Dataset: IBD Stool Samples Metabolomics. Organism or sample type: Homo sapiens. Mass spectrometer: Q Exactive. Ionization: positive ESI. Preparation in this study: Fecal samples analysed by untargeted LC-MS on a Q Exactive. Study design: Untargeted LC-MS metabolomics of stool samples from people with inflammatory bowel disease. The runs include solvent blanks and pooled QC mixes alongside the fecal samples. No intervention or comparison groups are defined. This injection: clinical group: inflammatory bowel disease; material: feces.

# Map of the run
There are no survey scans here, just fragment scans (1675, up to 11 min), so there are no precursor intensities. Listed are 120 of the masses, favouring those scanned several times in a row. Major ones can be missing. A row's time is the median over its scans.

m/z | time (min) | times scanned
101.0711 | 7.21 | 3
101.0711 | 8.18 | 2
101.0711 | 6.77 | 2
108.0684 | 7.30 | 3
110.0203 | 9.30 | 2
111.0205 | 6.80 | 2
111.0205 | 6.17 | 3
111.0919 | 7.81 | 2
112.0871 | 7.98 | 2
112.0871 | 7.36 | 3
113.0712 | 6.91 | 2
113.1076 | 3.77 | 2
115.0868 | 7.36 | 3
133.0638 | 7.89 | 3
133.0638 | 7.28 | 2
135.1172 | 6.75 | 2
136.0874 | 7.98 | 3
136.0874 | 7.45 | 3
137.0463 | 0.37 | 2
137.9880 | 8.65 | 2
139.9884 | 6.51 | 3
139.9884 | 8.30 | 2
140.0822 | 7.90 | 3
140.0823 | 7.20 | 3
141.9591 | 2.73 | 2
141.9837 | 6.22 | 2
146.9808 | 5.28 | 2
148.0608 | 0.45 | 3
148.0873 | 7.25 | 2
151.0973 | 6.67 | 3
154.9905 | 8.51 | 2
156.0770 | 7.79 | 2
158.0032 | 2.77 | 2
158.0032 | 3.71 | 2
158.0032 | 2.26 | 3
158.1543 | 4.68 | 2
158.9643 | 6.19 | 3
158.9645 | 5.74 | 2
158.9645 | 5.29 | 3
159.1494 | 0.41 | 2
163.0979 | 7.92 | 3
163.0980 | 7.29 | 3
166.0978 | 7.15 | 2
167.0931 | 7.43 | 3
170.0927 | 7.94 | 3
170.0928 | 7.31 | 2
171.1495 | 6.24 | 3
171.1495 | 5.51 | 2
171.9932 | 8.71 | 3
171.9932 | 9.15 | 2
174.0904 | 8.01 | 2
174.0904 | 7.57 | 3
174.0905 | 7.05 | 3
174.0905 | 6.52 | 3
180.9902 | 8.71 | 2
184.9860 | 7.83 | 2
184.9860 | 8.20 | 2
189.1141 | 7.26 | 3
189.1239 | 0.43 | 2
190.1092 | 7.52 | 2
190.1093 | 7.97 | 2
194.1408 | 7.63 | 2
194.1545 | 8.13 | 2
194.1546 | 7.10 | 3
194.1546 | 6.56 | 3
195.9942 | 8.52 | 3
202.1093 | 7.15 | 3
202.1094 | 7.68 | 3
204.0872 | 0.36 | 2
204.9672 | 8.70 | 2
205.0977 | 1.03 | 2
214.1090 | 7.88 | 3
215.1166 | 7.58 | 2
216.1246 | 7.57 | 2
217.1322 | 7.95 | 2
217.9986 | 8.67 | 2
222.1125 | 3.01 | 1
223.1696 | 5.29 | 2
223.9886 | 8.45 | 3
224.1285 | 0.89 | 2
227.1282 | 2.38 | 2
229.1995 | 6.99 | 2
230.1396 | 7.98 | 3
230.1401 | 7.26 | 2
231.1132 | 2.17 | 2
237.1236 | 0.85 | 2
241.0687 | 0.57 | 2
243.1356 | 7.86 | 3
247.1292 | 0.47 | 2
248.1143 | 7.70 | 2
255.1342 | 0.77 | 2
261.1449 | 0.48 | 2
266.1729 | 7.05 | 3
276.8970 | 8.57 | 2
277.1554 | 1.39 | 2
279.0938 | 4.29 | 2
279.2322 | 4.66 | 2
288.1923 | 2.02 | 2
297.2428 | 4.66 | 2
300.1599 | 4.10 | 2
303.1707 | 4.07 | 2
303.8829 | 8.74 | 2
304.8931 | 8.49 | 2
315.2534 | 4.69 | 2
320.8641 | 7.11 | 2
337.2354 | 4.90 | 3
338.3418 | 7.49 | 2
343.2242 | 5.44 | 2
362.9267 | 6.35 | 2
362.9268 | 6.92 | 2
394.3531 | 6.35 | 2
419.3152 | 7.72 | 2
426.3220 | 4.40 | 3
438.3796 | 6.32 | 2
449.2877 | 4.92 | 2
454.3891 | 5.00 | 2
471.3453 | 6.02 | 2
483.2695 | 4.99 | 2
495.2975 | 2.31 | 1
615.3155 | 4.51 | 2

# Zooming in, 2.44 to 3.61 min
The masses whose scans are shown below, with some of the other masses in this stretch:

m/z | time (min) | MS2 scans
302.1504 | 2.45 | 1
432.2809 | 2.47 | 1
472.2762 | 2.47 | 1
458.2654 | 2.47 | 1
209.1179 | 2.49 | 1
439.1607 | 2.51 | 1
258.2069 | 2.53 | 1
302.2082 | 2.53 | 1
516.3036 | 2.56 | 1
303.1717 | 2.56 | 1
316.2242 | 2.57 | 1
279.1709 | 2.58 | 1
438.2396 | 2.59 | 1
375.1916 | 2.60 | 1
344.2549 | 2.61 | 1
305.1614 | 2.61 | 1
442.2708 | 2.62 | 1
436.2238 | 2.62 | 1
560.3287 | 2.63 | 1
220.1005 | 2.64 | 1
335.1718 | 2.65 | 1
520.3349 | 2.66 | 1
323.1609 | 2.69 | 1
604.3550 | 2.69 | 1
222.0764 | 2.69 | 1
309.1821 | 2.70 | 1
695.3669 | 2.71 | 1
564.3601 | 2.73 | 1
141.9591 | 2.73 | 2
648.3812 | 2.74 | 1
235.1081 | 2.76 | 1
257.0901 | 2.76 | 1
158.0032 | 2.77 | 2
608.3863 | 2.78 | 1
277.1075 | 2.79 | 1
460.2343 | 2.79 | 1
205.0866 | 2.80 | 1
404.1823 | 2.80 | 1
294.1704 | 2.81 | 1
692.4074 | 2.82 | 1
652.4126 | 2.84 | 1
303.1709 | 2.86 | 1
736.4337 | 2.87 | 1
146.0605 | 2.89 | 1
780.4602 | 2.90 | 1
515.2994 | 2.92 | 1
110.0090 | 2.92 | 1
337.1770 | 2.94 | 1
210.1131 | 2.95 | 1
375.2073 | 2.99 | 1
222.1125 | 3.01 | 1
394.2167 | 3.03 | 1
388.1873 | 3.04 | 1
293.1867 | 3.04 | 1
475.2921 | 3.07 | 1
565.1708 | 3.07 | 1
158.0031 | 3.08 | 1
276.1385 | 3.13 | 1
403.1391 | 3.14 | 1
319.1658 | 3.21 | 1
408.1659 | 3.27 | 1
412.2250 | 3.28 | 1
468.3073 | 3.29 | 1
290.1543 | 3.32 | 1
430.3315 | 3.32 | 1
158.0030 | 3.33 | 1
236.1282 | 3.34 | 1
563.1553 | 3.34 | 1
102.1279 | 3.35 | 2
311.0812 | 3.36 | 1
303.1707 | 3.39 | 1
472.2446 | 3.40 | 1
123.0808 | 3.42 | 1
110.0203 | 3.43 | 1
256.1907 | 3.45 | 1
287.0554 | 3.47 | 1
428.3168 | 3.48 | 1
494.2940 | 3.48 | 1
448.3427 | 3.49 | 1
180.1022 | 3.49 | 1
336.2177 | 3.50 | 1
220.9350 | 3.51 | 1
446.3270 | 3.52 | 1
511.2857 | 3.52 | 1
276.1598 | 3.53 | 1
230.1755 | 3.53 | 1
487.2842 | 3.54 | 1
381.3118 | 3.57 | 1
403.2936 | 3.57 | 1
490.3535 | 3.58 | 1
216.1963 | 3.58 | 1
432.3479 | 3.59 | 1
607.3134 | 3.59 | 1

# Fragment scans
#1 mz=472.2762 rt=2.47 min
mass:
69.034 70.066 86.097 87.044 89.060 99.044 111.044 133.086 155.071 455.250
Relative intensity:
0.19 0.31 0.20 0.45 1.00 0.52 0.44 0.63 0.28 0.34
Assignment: The ion is C20H42NO11+. Estimated probability 0.97.
Annotated peaks:
  69.034: C4H5O+
  87.044: C4H7O2+
  89.060: C4H9O2+
  99.044: C5H7O2+
  111.044: C6H7O2+
  133.086: C6H13O3+
  155.071: C8H11O3+
  455.250: C20H39O11+ (NH3 lost)

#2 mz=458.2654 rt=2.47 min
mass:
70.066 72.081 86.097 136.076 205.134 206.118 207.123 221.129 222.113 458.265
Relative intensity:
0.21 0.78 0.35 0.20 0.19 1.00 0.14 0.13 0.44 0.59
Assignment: Likely formula C25H35N3O5 ([M+H]+, ion C25H36N3O5+). Estimated probability 0.94. Class: Phenols.
Chance of each structure for C25H35N3O5 [M+H]+:
  NCCCCN(CCCNC(=O)CCc1ccc(O)cc1)C(=O)CCc1ccc(O)c(O)c1 (in silico) 0.10
  NCCCCN(CCCNC(=O)CCc1ccc(O)c(O)c1)C(=O)CCc1ccc(O)cc1 (in silico) 0.06
  none of these 0.84
Annotated peaks:
  70.066: C4H8N+
  72.081: C4H10N+
  86.097: C5H12N+
  136.076: C8H10NO+
  205.134: C12H17N2O+
  206.118: C12H16NO2+
  221.129: C12H17N2O2+
  222.113: C12H16NO3+
  458.265: precursor

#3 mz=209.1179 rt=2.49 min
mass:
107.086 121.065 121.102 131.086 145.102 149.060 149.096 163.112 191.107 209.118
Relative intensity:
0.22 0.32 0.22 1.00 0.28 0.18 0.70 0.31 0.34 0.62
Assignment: The ion is C12H17O3+. Estimated probability 1.00.
Annotated peaks:
  107.086: C8H11+ (C4H6O3 lost)
  121.065: C8H9O+ (C4H8O2 lost)
  121.102: C9H13+ (C3H4O3 lost)
  131.086: C10H11+ (C2H6O3 lost)
  145.102: C11H13+ (CH2O2 + H2O lost)
  149.060: C9H9O2+ (C3H8O lost)
  149.096: C10H13O+ (C2H4O2 lost)
  163.112: C11H15O+ (CH2O2 lost)
  191.107: C12H15O2+ (H2O lost)
  209.118: precursor

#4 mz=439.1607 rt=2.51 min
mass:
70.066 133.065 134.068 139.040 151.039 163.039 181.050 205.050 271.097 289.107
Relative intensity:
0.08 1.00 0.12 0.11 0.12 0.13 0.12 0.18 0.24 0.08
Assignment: Likely formula C21H26O10 ([M+H]+, ion C21H27O10+). Estimated probability 0.90.
Chance of each structure for C21H26O10 [M+H]+:
  OCC1OC(c2c(O)cc(O)c(CC(O)Cc3cccc(O)c3)c2O)C(O)C(O)C1O (in silico) 0.15
  none of these 0.85
Annotated peaks:
  133.065: C9H9O+
  139.040: C7H7O3+
  151.039: C8H7O3+
  163.039: C9H7O3+
  181.050: C9H9O4+
  205.050: C11H9O4+
  271.097: C16H15O4+ (C5H12O6 lost)
  289.107: C16H17O5+ (C5H10O5 lost)

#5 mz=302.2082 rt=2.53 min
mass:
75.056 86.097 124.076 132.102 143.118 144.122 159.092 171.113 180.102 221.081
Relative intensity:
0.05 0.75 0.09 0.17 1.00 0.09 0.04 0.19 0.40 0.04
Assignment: Tentative composition C14H28N3O4+. Estimated probability 0.69.
Annotated peaks:
  75.056: C2H7N2O+
  86.097: C5H12N+
  124.076: C7H10NO+ (C7H18N2O3 lost)
  132.102: C6H14NO2+ (C8H14N2O2 lost)
  143.118: C7H15N2O+ (C7H13NO3 lost)
  171.113: C8H15N2O2+ (C6H13NO2 lost)

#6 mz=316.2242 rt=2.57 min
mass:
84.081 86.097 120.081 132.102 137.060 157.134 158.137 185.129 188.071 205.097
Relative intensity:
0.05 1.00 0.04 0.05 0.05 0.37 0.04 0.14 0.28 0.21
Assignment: Likely formula C15H29N3O4 ([M+H]+, ion C15H30N3O4+). Estimated probability 0.93.
Chance of each structure for C15H29N3O4 [M+H]+:
  Leu-Ala-Leu, CC(C)CC(N)C(=O)NC(C)C(=O)NC(CC(C)C)C(=O)O 0.13
  Leu-Ala-Ile, CCC(C)C(NC(=O)C(C)NC(=O)C(N)CC(C)C)C(=O)O 0.04
  Ile-Ala-Leu, CCC(C)C(N)C(=O)NC(C)C(=O)NC(CC(C)C)C(=O)O 0.04
  Ile-Ala-Ile, CCC(C)C(N)C(=O)NC(C)C(=O)NC(C(=O)O)C(C)CC 0.03
  none of these 0.76
Annotated peaks:
  84.081: C5H10N+
  86.097: C5H12N+
  132.102: C6H14NO2+ (C9H16N2O2 lost)
  137.060: C8H9O2+
  157.134: C8H17N2O+ (C7H13NO3 lost)
  185.129: C9H17N2O2+ (C6H13NO2 lost)

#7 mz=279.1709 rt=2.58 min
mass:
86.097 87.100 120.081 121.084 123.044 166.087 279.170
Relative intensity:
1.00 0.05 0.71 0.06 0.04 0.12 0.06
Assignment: C15H22N2O3, seen as [M+H]+. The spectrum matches H-Leu-Phe-OH, C(c1ccccc1)C(NC(=O)C(N)CC(C)C)C(=O)O (MSI level 2). No standard was run, so an isomer is possible. Class: Organic acids and derivatives / Carboxylic acids and derivatives.
Annotated peaks:
  86.097: C5H12N+ (C10H11NO3 lost)
  120.081: C8H10N+ (C7H13NO3 lost)
  166.087: C9H12NO2+ (C6H11NO lost)
  279.170: precursor

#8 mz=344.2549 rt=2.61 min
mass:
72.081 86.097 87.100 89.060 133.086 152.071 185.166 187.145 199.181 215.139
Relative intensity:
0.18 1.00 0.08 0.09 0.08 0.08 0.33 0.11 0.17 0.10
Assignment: Likely formula C17H33N3O4 ([M+H]+, ion C17H34N3O4+). Estimated probability 1.00.
Chance of each structure for C17H33N3O4 [M+H]+:
  Leu-Ile-Val, CCC(C)C(NC(=O)C(N)CC(C)C)C(=O)NC(C(=O)O)C(C)C 0.06
  Leu-Val-Ile, CCC(C)C(NC(=O)C(NC(=O)C(N)CC(C)C)C(C)C)C(=O)O 0.04
  Leu-Leu-Val, CC(C)CC(N)C(=O)NC(CC(C)C)C(=O)NC(C(=O)O)C(C)C 0.04
  Ile-Leu-Val, CCC(C)C(N)C(=O)NC(CC(C)C)C(=O)NC(C(=O)O)C(C)C 0.03
  Ile-Ile-Val, CCC(C)C(N)C(=O)NC(C(=O)NC(C(=O)O)C(C)C)C(C)CC 0.03
  none of these 0.80
Annotated peaks:
  72.081: C4H10N+
  86.097: C5H12N+
  152.071: C8H10NO2+
  185.166: C10H21N2O+ (C7H13NO3 lost)
  187.145: C9H19N2O2+ (C8H15NO2 lost)
  199.181: C11H23N2O+ (C6H11NO3 lost)
  215.139: C10H19N2O3+ (C7H15NO lost)

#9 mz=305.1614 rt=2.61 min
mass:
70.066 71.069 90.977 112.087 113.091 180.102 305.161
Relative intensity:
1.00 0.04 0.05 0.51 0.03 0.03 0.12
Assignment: Tentative composition C15H21N4O3+. Estimated probability 0.54.
Chance of each structure for C15H20N4O3 [M+H]+:
  COc1cc(C=CC(=O)NC2CCCN2C(=N)N)ccc1O (in silico) 0.13
  none of these 0.87
Annotated peaks:
  70.066: C4H8N+
  112.087: C5H10N3+ (C10H11NO3 lost)
  305.161: precursor

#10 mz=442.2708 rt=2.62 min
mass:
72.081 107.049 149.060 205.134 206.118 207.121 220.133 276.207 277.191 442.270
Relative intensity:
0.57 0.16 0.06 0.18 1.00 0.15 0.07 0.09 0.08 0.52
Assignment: Likely formula C25H35N3O4 ([M+H]+, ion C25H36N3O4+). Estimated probability 0.96. Class: Phenols.
Chance of each structure for C25H35N3O4 [M+H]+:
  NCCCCN(CCCNC(=O)CCc1ccc(O)cc1)C(=O)CCc1ccc(O)cc1 (in silico) 0.17
  O=C(CCc1ccc(O)cc1)NCCCCNCCCNC(=O)CCc1ccc(O)cc1 (in silico) 0.03
  none of these 0.80
Annotated peaks:
  72.081: C4H10N+
  107.049: C7H7O+
  149.060: C9H9O2+
  205.134: C12H17N2O+
  206.118: C12H16NO2+
  220.133: C13H18NO2+
  276.207: C16H26N3O+ (C9H10O3 lost)
  277.191: C16H25N2O2+ (C9H11NO2 lost)
  442.270: precursor

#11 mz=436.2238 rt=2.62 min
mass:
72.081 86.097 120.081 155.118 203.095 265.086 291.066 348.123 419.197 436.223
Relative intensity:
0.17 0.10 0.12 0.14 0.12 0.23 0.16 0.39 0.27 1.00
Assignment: Likely formula C25H29N3O4 ([M+H]+, ion C25H30N3O4+). Estimated probability 0.93.
Chance of each structure for C25H29N3O4 [M+H]+:
  Cadabicine, O=C1C=Cc2ccc(O)c(c2)Oc2ccc(cc2)C=CC(=O)NCCCNCCCCN1 0.19
  O=C1C=Cc2ccc(cc2)Oc2cc(ccc2O)C=CC(=O)NCCCNCCCCN1 (in silico) 0.06
  none of these 0.75
Annotated peaks:
  72.081: C4H10N+
  86.097: C5H12N+
  120.081: C8H10N+
  155.118: C8H15N2O+
  203.095: C12H13NO2+•
  265.086: C17H13O3+ (C8H17N3O lost)
  291.066: C18H11O4+ (C7H19N3 lost)
  348.123: C21H18NO4+ (C4H12N2 lost)
  419.197: C25H27N2O4+ (NH3 lost)
  436.223: precursor

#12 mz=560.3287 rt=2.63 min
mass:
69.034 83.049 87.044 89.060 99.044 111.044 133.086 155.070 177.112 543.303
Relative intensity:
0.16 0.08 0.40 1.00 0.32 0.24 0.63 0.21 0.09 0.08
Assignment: Likely formula C24H46O13 ([M+NH4]+, ion C24H50NO13+). Estimated probability 0.98.
Annotated peaks:
  69.034: C4H5O+
  83.049: C5H7O+
  87.044: C4H7O2+
  89.060: C4H9O2+
  99.044: C5H7O2+
  111.044: C6H7O2+
  133.086: C6H13O3+
  155.070: C8H11O3+
  177.112: C8H17O4+
  543.303: C24H47O13+ (NH3 lost)

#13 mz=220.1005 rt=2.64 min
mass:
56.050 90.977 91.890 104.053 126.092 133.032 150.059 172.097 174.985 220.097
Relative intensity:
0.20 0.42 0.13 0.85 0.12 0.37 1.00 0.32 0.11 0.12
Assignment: [M+H]+ of C9H17NO3S; best candidate, uncertain: Met-C4:0, CCCC(=O)NC(CCSC)C(=O)O. Estimated probability 0.55. Class: Carboxylic acids and derivatives.
Chance of each structure for C9H17NO3S [M+H]+:
  Met-C4:0, CCCC(=O)NC(CCSC)C(=O)O 0.55
  none of these 0.45
Annotated peaks:
  56.050: C3H6N+ (C6H12O3S lost)
  104.053: C4H10NS+ (C5H8O3 lost)
  126.092: C7H12NO+ (C2H6O2S lost)
  133.032: C5H9O2S+ (C4H9NO lost)
  150.059: C5H12NO2S+ (C4H6O lost)
  172.097: C8H14NO3+ (CH4S lost)

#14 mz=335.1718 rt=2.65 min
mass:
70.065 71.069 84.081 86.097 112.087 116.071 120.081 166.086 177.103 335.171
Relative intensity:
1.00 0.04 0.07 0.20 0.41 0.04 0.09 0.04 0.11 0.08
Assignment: Tentative composition C16H23N4O4+. Estimated probability 0.66.
Annotated peaks:
  70.065: C4H8N+
  84.081: C5H10N+
  86.097: C5H12N+
  112.087: C5H10N3+
  116.071: C5H10NO2+
  120.081: C8H10N+
  177.103: C10H13N2O+ (C6H10N2O3 lost)
  335.171: precursor

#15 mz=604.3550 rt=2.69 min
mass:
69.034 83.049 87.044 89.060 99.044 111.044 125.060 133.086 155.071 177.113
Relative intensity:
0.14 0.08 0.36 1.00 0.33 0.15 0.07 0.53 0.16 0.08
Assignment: Likely formula C26H50O14 ([M+NH4]+, ion C26H54NO14+). Estimated probability 0.96.
Annotated peaks:
  69.034: C4H5O+
  83.049: C5H7O+
  87.044: C4H7O2+
  89.060: C4H9O2+
  99.044: C5H7O2+
  111.044: C6H7O2+
  125.060: C7H9O2+
  133.086: C6H13O3+
  155.071: C8H11O3+
  177.113: C8H17O4+

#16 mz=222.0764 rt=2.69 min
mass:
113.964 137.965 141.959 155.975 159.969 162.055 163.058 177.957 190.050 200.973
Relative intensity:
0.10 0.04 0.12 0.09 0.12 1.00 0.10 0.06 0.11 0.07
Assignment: Likely formula C11H11NO4 ([M+H]+, ion C11H12NO4+). Estimated probability 0.84.
Annotated peaks:
  162.055: C9H8NO2+ (C2H4O2 lost)
  190.050: C10H8NO3+ (CH4O lost)

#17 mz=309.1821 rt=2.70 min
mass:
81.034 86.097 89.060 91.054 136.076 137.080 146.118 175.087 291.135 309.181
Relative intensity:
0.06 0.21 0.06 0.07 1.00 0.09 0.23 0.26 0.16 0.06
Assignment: Likely formula C16H24N2O4 ([M+H]+, ion C16H25N2O4+). Estimated probability 0.92. Class: Carboxylic acids and derivatives.
Chance of each structure for C16H24N2O4 [M+H]+:
  COC(=O)C(CC(C)C)NC(=O)C(N)Cc1ccc(O)cc1 (in silico) 0.21
  none of these 0.79
Annotated peaks:
  81.034: C5H5O+
  86.097: C5H12N+
  91.054: C7H7+
  136.076: C8H10NO+ (C8H15NO3 lost)
  146.118: C7H16NO2+ (C9H9NO2 lost)
  175.087: C10H11N2O+ (C6H14O3 lost)
  309.181: precursor

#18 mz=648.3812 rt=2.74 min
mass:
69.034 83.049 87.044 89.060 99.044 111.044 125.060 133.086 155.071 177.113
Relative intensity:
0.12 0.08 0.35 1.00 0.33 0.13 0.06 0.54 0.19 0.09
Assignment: Likely formula C28H54O15 ([M+NH4]+, ion C28H58NO15+). Estimated probability 0.96.
Chance of each structure for C28H54O15 [M+NH4]+:
  OCCOCCOCCOCCOCCOCCOC1COC2C(OCCOCCOCCOCCOCCO)COC12 (in silico) 0.14
  none of these 0.86
Annotated peaks:
  69.034: C4H5O+
  83.049: C5H7O+
  87.044: C4H7O2+
  89.060: C4H9O2+
  99.044: C5H7O2+
  111.044: C6H7O2+
  125.060: C7H9O2+
  133.086: C6H13O3+
  155.071: C8H11O3+
  177.113: C8H17O4+

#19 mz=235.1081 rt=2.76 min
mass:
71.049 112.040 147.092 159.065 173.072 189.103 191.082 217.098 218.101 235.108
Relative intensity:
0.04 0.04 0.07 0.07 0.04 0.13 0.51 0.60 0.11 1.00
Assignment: [M+H]+ of C12H14N2O3; best candidate, uncertain: 4-(2-hydroxyethyl)-6,7-dimethyl-1H-quinoxaline-2,3-dione, Cc1cc2[nH]c(=O)c(=O)n(CCO)c2cc1C. Estimated probability 0.54.
Chance of each structure for C12H14N2O3 [M+H]+:
  4-(2-hydroxyethyl)-6,7-dimethyl-1H-quinoxaline-2,3-dione, Cc1cc2[nH]c(=O)c(=O)n(CCO)c2cc1C 0.54
  none of these 0.46
Annotated peaks:
  71.049: C4H7O+ (C8H8N2O2 lost)
  112.040: C5H6NO2+ (C7H9NO lost)
  147.092: C9H11N2+ (C3H4O3 lost)
  173.072: C10H9N2O+ (C2H6O2 lost)
  189.103: C11H13N2O+ (CH2O2 lost)
  191.082: C10H11N2O2+ (C2H4O lost)
  217.098: C12H13N2O2+ (H2O lost)
  235.108: precursor

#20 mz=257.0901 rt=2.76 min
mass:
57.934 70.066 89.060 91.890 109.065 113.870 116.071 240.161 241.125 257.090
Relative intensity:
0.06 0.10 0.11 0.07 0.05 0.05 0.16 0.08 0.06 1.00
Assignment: Appears at about the same time as scan 19, and the two masses fit one molecule, C12H14N2O3, as [M+H]+ there and [M+Na]+ here. The ion is then C12H14N2NaO3+.
Annotated peaks:
  70.066: C4H8N+ (C8H6NNaO3 lost)
  109.065: C7H9O+ (C5H5N2NaO2 lost)
  116.071: C5H10NO2+ (C7H4NNaO lost)
  257.090: precursor

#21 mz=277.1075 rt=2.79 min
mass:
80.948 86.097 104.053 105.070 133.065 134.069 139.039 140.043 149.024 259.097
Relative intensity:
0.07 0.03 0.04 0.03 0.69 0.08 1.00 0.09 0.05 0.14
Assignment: [M+H]+ of C15H16O5; best candidate, uncertain: Oc1cccc(CC(O)Cc2c(O)cc(O)cc2O)c1. Estimated probability 0.66. Class: Linear 1,3-diarylpropanoids.
Chance of each structure for C15H16O5 [M+H]+:
  Oc1cccc(CC(O)Cc2c(O)cc(O)cc2O)c1 0.66
  OC1=CCC(C2Oc3cc(O)cc(O)c3CC2O)C=C1 0.08
  none of these 0.26
Annotated peaks:
  133.065: C9H9O+ (C6H8O4 lost)
  139.039: C7H7O3+ (C8H10O2 lost)
  149.024: C8H5O3+ (C7H12O2 lost)
  259.097: C15H15O4+ (H2O lost)

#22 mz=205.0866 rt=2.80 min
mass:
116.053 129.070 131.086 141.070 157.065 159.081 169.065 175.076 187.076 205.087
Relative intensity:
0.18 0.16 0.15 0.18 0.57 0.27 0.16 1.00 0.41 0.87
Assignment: The ion is C12H13O3+. Estimated probability 1.00.
Annotated peaks:
  129.070: C10H9+ (C2H4O3 lost)
  131.086: C10H11+ (C2H2O3 lost)
  141.070: C11H9+ (CH2O2 + H2O lost)
  157.065: C11H9O+ (CH4O2 lost)
  159.081: C11H11O+ (CH2O2 lost)
  169.065: C12H9O+ (2 H2O lost)
  175.076: C11H11O2+ (CH2O lost)
  187.076: C12H11O2+ (H2O lost)
  205.087: precursor

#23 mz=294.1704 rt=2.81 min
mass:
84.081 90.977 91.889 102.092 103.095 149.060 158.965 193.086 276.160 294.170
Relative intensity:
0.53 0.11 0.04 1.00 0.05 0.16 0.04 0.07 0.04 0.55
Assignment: The ion is C16H24NO4+. Estimated probability 1.00.
Annotated peaks:
  84.081: C5H10N+
  102.092: C5H12NO+ (C11H12O3 lost)
  149.060: C9H9O2+ (C7H15NO2 lost)
  193.086: C11H13O3+ (C5H11NO lost)
  276.160: C16H22NO3+ (H2O lost)
  294.170: precursor

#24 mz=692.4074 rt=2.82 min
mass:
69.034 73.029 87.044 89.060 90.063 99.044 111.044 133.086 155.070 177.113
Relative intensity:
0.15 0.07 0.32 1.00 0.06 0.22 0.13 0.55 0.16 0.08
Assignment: Likely formula C30H58O16 ([M+NH4]+, ion C30H62NO16+). Estimated probability 0.95.
Annotated peaks:
  69.034: C4H5O+
  73.029: C3H5O2+
  87.044: C4H7O2+
  89.060: C4H9O2+
  99.044: C5H7O2+
  111.044: C6H7O2+
  133.086: C6H13O3+
  155.070: C8H11O3+
  177.113: C8H17O4+

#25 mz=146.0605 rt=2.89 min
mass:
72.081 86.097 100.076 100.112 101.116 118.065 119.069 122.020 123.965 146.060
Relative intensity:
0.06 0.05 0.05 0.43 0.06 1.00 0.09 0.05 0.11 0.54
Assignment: The ion is C9H8NO+. Estimated probability 1.00. Class: Indoles and derivatives.
Annotated peaks:
  118.065: C8H8N+ (CO lost)
  146.060: precursor

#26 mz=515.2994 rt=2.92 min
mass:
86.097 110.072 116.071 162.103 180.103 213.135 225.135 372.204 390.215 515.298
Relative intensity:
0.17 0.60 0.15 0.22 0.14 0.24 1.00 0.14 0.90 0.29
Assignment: Fragments with one fitting formula: 162.103 C9H12N3+, 116.071 C5H10NO2+, 110.072 C5H8N3+, 86.097 C5H12N+. Commonly read as 110.072 (histidine immonium), 86.097 (leucine or isoleucine immonium), though other structures fit.

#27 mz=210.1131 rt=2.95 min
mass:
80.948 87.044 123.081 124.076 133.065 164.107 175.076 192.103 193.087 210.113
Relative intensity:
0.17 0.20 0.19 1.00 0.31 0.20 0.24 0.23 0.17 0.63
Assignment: The ion is C11H16NO3+. Estimated probability 0.93.
Annotated peaks:
  87.044: C4H7O2+ (C7H9NO lost)
  123.081: C8H11O+ (C3H5NO2 lost)
  124.076: C7H10NO+ (C4H6O2 lost)
  133.065: C9H9O+ (C2H7NO2 lost)
  164.107: C10H14NO+ (CH2O2 lost)
  175.076: C11H11O2+ (H2O + NH3 lost)
  192.103: C11H14NO2+ (H2O lost)
  193.087: C11H13O3+ (NH3 lost)
  210.113: precursor

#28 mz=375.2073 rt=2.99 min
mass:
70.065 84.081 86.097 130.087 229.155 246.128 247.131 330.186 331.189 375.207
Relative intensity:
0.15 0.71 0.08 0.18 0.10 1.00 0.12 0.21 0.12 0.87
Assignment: Tentative composition C24H27N2O2+. Another ion of the same compound would help confirm this. Estimated probability 0.58.
Annotated peaks:
  70.065: C4H8N+
  84.081: C5H10N+
  86.097: C5H12N+
  130.087: C6H12NO2+
  246.128: C18H16N+ (C6H11NO2 lost)
  330.186: C23H24NO+ (CH3NO lost)
  375.207: precursor

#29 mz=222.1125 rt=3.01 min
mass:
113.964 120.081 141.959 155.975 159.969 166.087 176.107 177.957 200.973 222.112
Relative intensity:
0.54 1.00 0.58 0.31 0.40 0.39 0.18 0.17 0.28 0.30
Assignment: [M+H]+ of C12H15NO3; best candidate, uncertain: 3-phenyl-2-(propanoylamino)propanoic acid, CCC(=O)NC(Cc1ccccc1)C(=O)O. Some main peaks are unassigned, so the spectrum may be mixed.

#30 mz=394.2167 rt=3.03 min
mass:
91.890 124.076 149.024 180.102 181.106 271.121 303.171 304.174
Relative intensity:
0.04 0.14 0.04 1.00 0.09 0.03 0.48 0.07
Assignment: Tentative formulas, best first: C20H32N3O3S+ 0.58. The first would be C20H31N3O3S as [M+H]+. Assuming C20H32N3O3S+: fragment formulas: 303.171 C17H23N2O3+, 180.102 C10H14NO2+, 124.076 C7H10NO+.

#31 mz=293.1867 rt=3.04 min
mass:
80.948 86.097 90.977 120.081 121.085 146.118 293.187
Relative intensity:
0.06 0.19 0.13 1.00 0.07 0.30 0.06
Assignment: Likely formula C16H24N2O3 ([M+H]+, ion C16H25N2O3+). Estimated probability 0.99. Class: Carboxylic acids and derivatives.
Chance of each structure for C16H24N2O3 [M+H]+:
  COC(=O)C(CC(C)C)NC(=O)C(N)Cc1ccccc1 0.35
  none of these 0.65
Annotated peaks:
  86.097: C5H12N+
  120.081: C8H10N+ (C8H15NO3 lost)
  146.118: C7H16NO2+ (C9H9NO lost)
  293.187: precursor

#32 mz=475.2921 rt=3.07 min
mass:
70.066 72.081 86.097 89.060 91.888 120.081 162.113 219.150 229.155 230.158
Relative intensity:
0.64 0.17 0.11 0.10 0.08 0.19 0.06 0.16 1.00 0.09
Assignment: Likely formula C25H38N4O5 ([M+H]+, ion C25H39N4O5+). Estimated probability 0.97. Class: Polypeptides.
Chance of each structure for C25H38N4O5 [M+H]+:
  CCC(C)C(NC(=O)C1CCCN1C(=O)C(Cc1ccccc1)NC(=O)C(N)C(C)C)C(=O)O (in silico) 0.08
  CC(C)CC(NC(=O)C1CCCN1C(=O)C(Cc1ccccc1)NC(=O)C(N)C(C)C)C(=O)O (in silico) 0.07
  none of these 0.85
Annotated peaks:
  70.066: C4H8N+
  72.081: C4H10N+
  86.097: C5H12N+
  120.081: C8H10N+
  162.113: C7H16NO3+
  219.150: C13H19N2O+
  229.155: C11H21N2O3+

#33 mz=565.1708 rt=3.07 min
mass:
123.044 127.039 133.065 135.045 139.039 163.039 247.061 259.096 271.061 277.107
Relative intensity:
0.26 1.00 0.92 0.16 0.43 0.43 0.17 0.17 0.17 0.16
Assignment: Likely formula C30H28O11 ([M+H]+, ion C30H29O11+). Estimated probability 0.77.
Annotated peaks:
  123.044: C7H7O2+
  127.039: C6H7O3+
  133.065: C9H9O+
  135.045: C8H7O2+
  139.039: C7H7O3+
  163.039: C9H7O3+
  247.061: C13H11O5+
  259.096: C15H15O4+
  271.061: C15H11O5+
  277.107: C15H17O5+

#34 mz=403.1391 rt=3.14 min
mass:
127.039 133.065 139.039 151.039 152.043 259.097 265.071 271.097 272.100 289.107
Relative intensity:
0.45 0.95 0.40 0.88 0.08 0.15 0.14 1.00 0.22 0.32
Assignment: Tentative composition C21H23O8+. Estimated probability 0.66.
Annotated peaks:
  127.039: C6H7O3+
  133.065: C9H9O+
  139.039: C7H7O3+
  151.039: C8H7O3+
  259.097: C15H15O4+ (C6H8O4 lost)
  265.071: C13H13O6+ (C8H10O2 lost)
  271.097: C16H15O4+ (C5H8O4 lost)
  289.107: C16H17O5+ (C5H6O3 lost)

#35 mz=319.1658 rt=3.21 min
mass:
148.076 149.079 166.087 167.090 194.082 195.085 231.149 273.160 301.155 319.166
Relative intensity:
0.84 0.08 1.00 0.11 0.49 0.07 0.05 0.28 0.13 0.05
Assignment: Likely formula C17H22N2O4 ([M+H]+, ion C17H23N2O4+). Estimated probability 0.95.
Annotated peaks:
  148.076: C9H10NO+ (C8H13NO3 lost)
  166.087: C9H12NO2+ (C8H11NO2 lost)
  194.082: C10H12NO3+ (C7H11NO lost)
  231.149: C14H19N2O+ (C3H4O3 lost)
  273.160: C16H21N2O2+ (CH2O2 lost)
  301.155: C17H21N2O3+ (H2O lost)
  319.166: precursor

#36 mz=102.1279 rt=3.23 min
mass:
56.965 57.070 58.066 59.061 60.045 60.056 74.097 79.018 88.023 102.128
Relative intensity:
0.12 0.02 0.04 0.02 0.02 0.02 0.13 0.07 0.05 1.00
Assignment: [M+H]+ of C6H15N; best candidate, uncertain: Triethylamine, CCN(CC)CC.

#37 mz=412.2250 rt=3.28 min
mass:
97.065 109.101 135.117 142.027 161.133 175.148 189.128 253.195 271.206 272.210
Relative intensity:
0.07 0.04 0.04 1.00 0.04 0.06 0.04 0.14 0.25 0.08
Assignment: Level 3: C21H34NO5P | [M+H]+ | C1C=C2CC(OP(=O)(O)OCCN)CCC2(C)C2CCC3(C)C(=O)CCC3C12 or isomer.
Annotated peaks:
  97.065: C6H9O+
  109.101: C8H13+
  135.117: C10H15+
  142.027: C2H9NO4P+
  161.133: C12H17+
  175.148: C13H19+
  189.128: C13H17O+
  253.195: C19H25+
  271.206: C19H27O+ (C2H8NO4P lost)

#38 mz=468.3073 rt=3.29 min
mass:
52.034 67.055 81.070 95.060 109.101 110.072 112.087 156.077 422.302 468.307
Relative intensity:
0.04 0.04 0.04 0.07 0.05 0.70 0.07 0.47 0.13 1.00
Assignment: Likely formula C24H41N3O6 ([M+H]+, ion C24H42N3O6+). Estimated probability 0.94.
Annotated peaks:
  67.055: C5H7+
  81.070: C6H9+
  95.060: C5H7N2+
  109.101: C8H13+
  110.072: C5H8N3+
  112.087: C5H10N3+
  156.077: C6H10N3O2+
  422.302: C23H40N3O4+ (CH2O2 lost)
  468.307: precursor

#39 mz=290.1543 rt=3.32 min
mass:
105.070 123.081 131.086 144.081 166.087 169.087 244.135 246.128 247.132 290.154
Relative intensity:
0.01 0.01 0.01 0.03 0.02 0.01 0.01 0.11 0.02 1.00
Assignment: Tentative formulas, best first: C20H20NO+ 0.76. The first would be C20H19NO as [M+H]+. Assuming C20H20NO+: fragment formulas: 246.128 C18H16N+, 144.081 C10H10N+, 131.086 C10H11+, 123.081 C8H11O+, 105.070 C8H9+.

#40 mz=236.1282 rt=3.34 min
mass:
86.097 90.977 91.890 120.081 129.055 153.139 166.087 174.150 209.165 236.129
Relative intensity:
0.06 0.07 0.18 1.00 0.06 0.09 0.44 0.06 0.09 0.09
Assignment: [M+H]+ of C13H17NO3, probably Phe-C4:0, CCCC(=O)NC(Cc1ccccc1)C(=O)O. Estimated probability 0.70. Class: Carboxylic acids and derivatives.
Chance of each structure for C13H17NO3 [M+H]+:
  Phe-C4:0, CCCC(=O)NC(Cc1ccccc1)C(=O)O 0.70
  2-(2-methylpropanoylamino)-3-phenylpropanoic acid, CC(C)C(=O)NC(Cc1ccccc1)C(=O)O 0.05
  none of these 0.25
Annotated peaks:
  86.097: C5H12N+ (C8H6O3 lost)
  120.081: C8H10N+ phenylalanine immonium
  129.055: C6H9O3+ (C7H9N lost)
  166.087: C9H12NO2+ (*NC(Cc1ccccc1)C(=O)O)
  236.129: precursor

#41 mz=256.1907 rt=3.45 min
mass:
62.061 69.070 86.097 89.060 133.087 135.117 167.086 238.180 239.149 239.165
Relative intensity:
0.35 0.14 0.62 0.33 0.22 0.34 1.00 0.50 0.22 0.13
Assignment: Tentative composition C14H26NO3+. Estimated probability 0.79.
Annotated peaks:
  62.061: C2H8NO+ (C12H18O2 lost)
  69.070: C5H9+ (C9H17NO3 lost)
  86.097: C5H12N+ (C9H14O3 lost)
  135.117: C10H15+ (C4H11NO3 lost)
  238.180: C14H24NO2+ (H2O lost)
  239.165: C14H23O3+ (NH3 lost)

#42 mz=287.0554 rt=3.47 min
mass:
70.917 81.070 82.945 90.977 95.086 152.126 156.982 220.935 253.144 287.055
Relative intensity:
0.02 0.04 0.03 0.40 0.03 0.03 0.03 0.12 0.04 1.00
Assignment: Reads as inorganic or metal-containing ion. Estimated probability 0.80.

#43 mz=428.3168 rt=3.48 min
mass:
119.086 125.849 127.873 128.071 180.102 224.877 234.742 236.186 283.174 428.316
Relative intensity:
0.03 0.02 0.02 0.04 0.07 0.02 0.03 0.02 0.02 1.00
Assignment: Tentative composition C27H42NO3+.

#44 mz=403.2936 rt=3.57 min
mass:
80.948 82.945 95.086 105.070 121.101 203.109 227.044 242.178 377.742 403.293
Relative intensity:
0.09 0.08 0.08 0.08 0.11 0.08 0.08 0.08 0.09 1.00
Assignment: The ion is C22H40N2NaO3+. Another ion of the same compound would help confirm this.

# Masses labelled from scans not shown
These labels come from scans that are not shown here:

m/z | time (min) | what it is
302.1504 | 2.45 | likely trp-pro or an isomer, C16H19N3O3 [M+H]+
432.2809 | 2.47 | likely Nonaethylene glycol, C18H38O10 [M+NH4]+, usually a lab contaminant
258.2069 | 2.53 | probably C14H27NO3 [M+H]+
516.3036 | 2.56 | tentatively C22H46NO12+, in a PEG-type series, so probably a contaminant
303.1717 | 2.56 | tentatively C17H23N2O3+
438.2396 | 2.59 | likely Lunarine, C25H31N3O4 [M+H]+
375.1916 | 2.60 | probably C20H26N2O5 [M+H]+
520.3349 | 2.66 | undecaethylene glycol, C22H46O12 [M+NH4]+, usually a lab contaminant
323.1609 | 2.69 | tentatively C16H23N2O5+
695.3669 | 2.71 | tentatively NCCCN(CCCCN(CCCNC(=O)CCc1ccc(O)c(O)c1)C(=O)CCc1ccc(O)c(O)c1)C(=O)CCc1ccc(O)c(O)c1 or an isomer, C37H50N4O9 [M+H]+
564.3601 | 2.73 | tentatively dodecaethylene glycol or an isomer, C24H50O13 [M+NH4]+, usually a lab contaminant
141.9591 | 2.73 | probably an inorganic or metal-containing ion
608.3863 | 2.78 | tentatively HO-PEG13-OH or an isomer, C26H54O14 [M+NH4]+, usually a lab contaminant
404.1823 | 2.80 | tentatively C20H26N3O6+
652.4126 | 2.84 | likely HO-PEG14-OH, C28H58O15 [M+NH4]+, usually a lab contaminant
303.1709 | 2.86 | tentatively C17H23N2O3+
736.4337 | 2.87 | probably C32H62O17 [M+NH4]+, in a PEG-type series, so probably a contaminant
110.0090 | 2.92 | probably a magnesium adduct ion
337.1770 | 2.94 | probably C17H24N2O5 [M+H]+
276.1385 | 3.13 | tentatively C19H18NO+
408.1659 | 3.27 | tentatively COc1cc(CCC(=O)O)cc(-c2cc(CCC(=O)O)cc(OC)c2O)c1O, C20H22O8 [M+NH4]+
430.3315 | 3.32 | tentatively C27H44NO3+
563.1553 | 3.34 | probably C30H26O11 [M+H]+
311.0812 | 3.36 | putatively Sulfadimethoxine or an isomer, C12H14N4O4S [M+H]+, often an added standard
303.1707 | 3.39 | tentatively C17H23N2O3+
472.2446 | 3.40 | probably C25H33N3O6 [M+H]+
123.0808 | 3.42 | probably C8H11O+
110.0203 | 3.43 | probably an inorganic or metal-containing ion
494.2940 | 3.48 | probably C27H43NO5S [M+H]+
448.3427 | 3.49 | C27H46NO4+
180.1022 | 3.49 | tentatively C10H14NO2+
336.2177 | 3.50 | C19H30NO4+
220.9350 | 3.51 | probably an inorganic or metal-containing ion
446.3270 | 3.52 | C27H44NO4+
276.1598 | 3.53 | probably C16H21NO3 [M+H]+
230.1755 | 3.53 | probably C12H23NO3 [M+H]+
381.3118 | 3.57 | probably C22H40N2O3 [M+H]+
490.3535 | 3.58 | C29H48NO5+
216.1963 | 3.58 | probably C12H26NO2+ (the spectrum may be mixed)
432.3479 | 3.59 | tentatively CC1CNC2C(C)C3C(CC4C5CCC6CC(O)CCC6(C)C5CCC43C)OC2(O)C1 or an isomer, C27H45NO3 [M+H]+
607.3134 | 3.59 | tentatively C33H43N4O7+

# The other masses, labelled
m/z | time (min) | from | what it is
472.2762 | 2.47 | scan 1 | C20H42NO11+, in a PEG-type series, so probably a contaminant
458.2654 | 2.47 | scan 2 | probably C25H35N3O5 [M+H]+
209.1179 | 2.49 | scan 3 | C12H17O3+
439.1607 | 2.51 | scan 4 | probably C21H26O10 [M+H]+
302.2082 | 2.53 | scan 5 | tentatively C14H28N3O4+
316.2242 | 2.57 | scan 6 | probably C15H29N3O4 [M+H]+
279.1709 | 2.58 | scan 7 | putatively H-Leu-Phe-OH or an isomer, C15H22N2O3 [M+H]+
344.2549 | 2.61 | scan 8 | probably C17H33N3O4 [M+H]+
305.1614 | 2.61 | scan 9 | tentatively C15H21N4O3+
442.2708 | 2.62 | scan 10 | probably C25H35N3O4 [M+H]+
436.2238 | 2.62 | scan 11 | probably C25H29N3O4 [M+H]+
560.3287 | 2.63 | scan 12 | probably C24H46O13 [M+NH4]+, in a PEG-type series, so probably a contaminant
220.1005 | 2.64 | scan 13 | tentatively Met-C4:0, C9H17NO3S [M+H]+
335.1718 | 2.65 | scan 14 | tentatively C16H23N4O4+
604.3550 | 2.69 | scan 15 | probably C26H50O14 [M+NH4]+, in a PEG-type series, so probably a contaminant
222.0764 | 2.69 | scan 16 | probably C11H11NO4 [M+H]+
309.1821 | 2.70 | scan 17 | probably C16H24N2O4 [M+H]+
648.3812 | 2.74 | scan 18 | probably C28H54O15 [M+NH4]+, in a PEG-type series, so probably a contaminant
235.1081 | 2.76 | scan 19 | tentatively 4-(2-hydroxyethyl)-6,7-dimethyl-1H-quinoxaline-2,3-dione, C12H14N2O3 [M+H]+
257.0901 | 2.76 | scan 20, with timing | probably [M+Na]+ of the molecule that gives 235.1081 (C12H14N2O3)
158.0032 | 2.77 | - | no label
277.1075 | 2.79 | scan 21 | tentatively Oc1cccc(CC(O)Cc2c(O)cc(O)cc2O)c1, C15H16O5 [M+H]+
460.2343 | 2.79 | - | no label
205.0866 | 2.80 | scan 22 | C12H13O3+
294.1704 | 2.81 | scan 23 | C16H24NO4+
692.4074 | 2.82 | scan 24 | probably C30H58O16 [M+NH4]+, in a PEG-type series, so probably a contaminant
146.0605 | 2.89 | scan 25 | C9H8NO+
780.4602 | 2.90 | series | likely a PEG-type polymer or detergent, one of a series with steps of C2H4O
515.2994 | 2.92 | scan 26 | no label
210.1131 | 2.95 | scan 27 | C11H16NO3+
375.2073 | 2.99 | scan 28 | tentatively C24H27N2O2+
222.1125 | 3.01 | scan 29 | tentatively 3-phenyl-2-(propanoylamino)propanoic acid, C12H15NO3 [M+H]+ (the spectrum may be mixed)
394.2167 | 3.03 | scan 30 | no label
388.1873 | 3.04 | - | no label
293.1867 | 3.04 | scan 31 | probably C16H24N2O3 [M+H]+
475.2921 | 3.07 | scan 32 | probably C25H38N4O5 [M+H]+
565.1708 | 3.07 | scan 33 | probably C30H28O11 [M+H]+
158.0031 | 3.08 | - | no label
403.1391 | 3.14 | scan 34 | tentatively C21H23O8+
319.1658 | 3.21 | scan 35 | probably C17H22N2O4 [M+H]+
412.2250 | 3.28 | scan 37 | tentatively CC12CCC3C(CC=C4CC(OP(=O)(O)OCCN)CCC43C)C1CCC2=O or an isomer, C21H34NO5P [M+H]+
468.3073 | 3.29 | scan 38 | probably C24H41N3O6 [M+H]+
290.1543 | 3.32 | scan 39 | no label
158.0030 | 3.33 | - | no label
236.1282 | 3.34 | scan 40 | likely Phe-C4:0, C13H17NO3 [M+H]+
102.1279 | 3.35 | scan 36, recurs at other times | tentatively Triethylamine, C6H15N [M+H]+, usually a lab contaminant (perhaps background, or a peak's tail)
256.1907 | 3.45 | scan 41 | tentatively C14H26NO3+
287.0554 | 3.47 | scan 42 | probably an inorganic or metal-containing ion
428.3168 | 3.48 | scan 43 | tentatively C27H42NO3+
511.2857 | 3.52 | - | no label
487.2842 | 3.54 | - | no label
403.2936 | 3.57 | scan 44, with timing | probably [M+Na]+ of the molecule that gives 381.3118 (C22H40N2O3)

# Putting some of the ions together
- At 2.76 min, 2 masses probably come from one molecule, tentatively 4-(2-hydroxyethyl)-6,7-dimethyl-1H-quinoxaline-2,3-dione (C12H14N2O3): 235.1081 [M+H]+ and 257.0901 [M+Na]+.
- At 3.57 min, 2 masses probably come from one molecule, C22H40N2O3: 381.3118 [M+H]+ and 403.2936 [M+Na]+.